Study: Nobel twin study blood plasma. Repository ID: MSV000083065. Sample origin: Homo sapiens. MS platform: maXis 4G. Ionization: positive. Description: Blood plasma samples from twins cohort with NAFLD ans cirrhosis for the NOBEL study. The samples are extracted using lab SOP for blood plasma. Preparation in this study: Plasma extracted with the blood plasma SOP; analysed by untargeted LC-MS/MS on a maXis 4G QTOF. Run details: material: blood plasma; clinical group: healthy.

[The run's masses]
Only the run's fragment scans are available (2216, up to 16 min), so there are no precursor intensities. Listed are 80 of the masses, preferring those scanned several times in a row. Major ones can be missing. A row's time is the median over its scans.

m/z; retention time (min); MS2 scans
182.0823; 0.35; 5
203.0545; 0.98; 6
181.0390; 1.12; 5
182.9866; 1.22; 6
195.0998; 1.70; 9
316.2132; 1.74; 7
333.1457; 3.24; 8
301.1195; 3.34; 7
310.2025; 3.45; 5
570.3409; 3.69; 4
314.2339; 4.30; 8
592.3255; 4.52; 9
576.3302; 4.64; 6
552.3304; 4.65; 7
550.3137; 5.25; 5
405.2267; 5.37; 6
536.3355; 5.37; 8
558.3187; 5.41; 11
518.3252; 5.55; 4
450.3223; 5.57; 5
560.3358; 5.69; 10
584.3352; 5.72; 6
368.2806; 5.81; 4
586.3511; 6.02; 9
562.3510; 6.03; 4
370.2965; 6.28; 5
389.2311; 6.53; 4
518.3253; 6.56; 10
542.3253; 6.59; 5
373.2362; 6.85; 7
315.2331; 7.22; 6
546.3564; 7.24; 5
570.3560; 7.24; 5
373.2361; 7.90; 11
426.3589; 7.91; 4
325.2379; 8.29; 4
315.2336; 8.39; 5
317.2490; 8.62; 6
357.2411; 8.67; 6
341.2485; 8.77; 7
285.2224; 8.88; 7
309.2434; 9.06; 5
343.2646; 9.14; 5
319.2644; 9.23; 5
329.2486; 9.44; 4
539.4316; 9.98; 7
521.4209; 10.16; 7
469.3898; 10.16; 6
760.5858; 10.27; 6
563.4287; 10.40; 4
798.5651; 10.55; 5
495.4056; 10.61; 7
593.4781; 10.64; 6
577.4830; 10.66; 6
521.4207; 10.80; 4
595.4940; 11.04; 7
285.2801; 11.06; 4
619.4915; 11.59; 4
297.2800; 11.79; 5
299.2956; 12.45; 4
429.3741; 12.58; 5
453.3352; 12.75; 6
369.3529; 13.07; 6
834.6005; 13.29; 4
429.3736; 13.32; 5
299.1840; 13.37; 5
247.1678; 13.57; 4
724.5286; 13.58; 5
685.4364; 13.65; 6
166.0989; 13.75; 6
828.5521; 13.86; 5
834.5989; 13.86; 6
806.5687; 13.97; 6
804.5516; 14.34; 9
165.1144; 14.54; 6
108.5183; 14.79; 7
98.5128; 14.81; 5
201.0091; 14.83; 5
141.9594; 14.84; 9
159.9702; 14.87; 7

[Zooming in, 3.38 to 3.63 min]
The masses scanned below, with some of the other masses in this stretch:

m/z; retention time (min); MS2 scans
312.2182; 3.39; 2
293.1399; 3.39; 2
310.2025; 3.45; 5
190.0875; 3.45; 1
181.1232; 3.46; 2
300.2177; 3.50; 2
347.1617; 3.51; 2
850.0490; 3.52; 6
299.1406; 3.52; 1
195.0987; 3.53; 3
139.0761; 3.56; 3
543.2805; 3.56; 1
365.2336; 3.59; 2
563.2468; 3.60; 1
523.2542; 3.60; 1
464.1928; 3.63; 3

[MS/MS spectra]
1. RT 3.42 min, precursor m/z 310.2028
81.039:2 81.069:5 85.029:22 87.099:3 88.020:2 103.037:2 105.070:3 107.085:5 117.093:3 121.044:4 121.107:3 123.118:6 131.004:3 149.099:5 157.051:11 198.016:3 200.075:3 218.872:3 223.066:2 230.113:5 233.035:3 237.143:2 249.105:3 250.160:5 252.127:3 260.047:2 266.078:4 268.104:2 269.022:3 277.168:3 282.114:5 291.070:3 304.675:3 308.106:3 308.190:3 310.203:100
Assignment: Tentative composition C17H28NO4+.

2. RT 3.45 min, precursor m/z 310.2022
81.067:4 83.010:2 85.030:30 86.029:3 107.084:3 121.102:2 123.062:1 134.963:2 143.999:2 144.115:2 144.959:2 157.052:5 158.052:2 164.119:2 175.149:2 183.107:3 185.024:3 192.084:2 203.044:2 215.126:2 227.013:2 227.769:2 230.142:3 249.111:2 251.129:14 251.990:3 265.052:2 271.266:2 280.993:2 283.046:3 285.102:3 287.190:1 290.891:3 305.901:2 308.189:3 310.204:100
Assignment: C17H28NO4+; most likely C17H27NO4 as [M+H]+. No structure assigned. Estimated probability 0.79. Class: Fatty Acyls.
Peaks:
- 310.204 C17H28NO4+ (precursor)
- 251.129 C14H19O4+
- 175.149 C13H19+
- 121.102 C9H13+
- 85.030 C4H5O2+

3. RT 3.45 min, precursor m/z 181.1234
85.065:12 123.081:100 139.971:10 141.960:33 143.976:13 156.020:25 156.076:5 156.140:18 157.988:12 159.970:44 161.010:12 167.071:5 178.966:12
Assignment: Tentative composition C11H17O2+. This scan alone may not settle the call. Much of the strong signal is not assigned to this ion.

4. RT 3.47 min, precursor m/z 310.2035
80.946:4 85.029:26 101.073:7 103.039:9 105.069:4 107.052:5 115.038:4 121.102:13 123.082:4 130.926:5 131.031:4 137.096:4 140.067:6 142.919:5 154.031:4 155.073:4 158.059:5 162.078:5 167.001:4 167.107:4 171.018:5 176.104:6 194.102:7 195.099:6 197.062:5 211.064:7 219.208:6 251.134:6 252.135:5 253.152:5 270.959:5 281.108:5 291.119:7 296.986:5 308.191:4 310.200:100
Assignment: Tentative composition C17H28NO4+.

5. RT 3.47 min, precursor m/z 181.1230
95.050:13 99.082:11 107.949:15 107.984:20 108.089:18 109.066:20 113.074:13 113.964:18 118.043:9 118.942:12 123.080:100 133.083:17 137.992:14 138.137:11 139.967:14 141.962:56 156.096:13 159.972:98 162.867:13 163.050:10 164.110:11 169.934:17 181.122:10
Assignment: Tentative composition C11H17O2+. Much of the strong signal is not assigned to this ion.

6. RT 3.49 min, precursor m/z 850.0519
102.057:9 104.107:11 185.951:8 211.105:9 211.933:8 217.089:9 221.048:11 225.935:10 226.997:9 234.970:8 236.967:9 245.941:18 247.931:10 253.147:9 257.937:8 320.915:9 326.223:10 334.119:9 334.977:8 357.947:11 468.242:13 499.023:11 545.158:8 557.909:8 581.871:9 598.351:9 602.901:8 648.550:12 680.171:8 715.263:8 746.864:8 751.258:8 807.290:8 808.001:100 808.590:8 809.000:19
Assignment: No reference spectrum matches. Formula: undetermined. Precursor loses C3H6 to 808.001. By mass alone: 104.107 C5H14NO+.

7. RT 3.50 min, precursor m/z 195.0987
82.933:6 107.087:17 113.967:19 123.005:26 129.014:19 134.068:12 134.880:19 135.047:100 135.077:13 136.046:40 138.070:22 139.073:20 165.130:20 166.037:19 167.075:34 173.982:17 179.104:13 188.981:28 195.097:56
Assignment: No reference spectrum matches. Formula: undetermined. Precursor loses C2H4O2 to 135.077.

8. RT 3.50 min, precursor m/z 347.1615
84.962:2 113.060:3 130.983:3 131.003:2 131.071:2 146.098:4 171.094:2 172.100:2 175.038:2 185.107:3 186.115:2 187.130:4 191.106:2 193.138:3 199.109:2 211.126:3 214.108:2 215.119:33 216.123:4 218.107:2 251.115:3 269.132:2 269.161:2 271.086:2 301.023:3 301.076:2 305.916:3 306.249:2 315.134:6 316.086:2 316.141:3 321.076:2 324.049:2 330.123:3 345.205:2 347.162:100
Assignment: Tentative composition C18H23N2O5+. Estimated probability 0.57.
Peaks:
- 347.162 C18H23N2O5+ (precursor)
- 315.134 C17H19N2O4+
- 215.119 C13H15N2O+
- 214.108 C10H16NO4+
- 199.109 C9H15N2O3+
- 191.106 C12H15O2+
- 186.115 C9H16NO3+
- 185.107 C12H13N2+
- 175.038 C10H7O3+
- 131.071 C6H11O3+
- 113.060 C6H9O2+

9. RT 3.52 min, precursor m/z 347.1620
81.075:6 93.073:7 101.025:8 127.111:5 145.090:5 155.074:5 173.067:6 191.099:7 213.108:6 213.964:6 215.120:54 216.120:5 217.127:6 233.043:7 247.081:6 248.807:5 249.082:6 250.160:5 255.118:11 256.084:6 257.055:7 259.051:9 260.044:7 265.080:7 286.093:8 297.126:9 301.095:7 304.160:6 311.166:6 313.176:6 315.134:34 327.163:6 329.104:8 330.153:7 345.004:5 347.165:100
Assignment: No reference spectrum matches. Formula: undetermined. Precursor loses CH4O to 315.134, H2S to 313.176, C5H8O4 to 215.120.

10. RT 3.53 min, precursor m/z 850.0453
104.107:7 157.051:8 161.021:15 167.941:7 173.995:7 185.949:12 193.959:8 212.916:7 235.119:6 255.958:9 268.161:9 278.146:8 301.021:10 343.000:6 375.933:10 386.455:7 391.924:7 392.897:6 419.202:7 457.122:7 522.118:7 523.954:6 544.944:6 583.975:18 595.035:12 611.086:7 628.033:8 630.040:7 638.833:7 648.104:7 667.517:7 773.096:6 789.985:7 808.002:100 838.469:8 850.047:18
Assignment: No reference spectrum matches. Formula: undetermined. Precursor loses C3H6 to 808.002. By mass alone: 104.107 C5H14NO+.

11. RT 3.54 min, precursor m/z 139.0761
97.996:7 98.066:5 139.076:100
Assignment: Tentative composition C8H11O2+. This scan alone may not settle the call.

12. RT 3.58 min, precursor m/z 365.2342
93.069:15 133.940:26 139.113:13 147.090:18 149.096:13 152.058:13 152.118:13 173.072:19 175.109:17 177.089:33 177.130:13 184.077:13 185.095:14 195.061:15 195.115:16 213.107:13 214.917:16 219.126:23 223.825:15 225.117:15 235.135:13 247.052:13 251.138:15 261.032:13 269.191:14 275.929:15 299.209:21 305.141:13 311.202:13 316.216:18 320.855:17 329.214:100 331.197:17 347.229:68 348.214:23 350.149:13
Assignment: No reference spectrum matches. Formula: undetermined. Precursor loses 2 H2O to 329.214, 3 H2O to 311.202.

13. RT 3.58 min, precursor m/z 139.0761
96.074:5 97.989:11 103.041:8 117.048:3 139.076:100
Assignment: Tentative composition C8H11O2+.

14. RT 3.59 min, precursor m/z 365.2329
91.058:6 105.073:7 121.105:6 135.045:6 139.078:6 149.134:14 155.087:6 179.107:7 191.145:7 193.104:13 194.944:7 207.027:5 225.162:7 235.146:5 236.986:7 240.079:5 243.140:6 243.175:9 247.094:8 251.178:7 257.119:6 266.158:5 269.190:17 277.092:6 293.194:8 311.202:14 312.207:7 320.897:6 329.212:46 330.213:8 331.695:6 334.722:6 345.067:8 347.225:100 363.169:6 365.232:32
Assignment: Tentatively Tetrahydrocortisone, CC12CCC(O)CC1CCC1C2C(=O)CC2(C)C1CCC2(O)C(=O)CO (C21H32O5, [M+H]+). Estimated probability 0.58.
Ranked candidates for C21H32O5 [M+H]+:
- Tetrahydrocortisone, CC12CCC(O)CC1CCC1C2C(=O)CC2(C)C1CCC2(O)C(=O)CO (0.58)
- something else (0.42)
Peaks:
- 365.232 C21H33O5+ (precursor)
- 347.225 C21H31O4+
- 329.212 C21H29O3+
- 311.202 C21H27O2+
- 269.190 C19H25O+
- 243.175 C17H23O+
- 191.145 C13H19O+
- 179.107 C11H15O2+
- 155.087 C12H11+
- 149.134 C11H17+
- 135.045 C8H7O2+

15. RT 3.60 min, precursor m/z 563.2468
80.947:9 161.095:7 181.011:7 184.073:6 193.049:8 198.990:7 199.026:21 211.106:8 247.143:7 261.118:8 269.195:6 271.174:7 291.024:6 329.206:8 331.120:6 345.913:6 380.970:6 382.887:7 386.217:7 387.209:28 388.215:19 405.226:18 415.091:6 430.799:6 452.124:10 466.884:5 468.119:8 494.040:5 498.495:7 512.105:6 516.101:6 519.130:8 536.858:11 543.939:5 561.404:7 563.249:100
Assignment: Tentative composition C27H40NaO11+. This scan alone may not settle the call.

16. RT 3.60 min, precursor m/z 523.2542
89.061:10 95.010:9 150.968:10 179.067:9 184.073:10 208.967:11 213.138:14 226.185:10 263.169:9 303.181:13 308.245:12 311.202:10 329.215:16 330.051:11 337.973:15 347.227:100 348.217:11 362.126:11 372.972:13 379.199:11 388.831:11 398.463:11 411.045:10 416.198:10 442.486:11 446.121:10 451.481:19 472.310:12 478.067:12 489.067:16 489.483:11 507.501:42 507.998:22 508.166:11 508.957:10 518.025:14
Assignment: Tentative composition C27H39O10+. This ion alone may not settle the call. Much of the strong signal is not assigned to this ion.

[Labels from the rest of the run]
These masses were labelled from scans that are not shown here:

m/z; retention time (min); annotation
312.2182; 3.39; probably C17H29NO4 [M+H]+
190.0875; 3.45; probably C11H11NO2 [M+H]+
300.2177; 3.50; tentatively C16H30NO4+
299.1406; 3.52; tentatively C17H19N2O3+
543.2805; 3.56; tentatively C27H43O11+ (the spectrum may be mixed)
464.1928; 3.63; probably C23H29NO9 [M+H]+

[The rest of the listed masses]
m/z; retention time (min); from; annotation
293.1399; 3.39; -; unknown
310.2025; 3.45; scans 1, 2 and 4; probably C17H27NO4 [M+H]+
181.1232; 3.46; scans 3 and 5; tentatively C11H17O2+ (the spectrum may be mixed)
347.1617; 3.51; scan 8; tentatively C18H23N2O5+
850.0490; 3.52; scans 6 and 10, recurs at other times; unknown (perhaps background, or a peak's tail)
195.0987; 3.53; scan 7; unknown
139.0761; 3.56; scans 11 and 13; tentatively C8H11O2+
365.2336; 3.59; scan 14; tentatively Tetrahydrocortisone, C21H32O5 [M+H]+
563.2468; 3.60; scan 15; tentatively C27H40NaO11+
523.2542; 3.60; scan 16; tentatively C27H39O10+ (the spectrum may be mixed)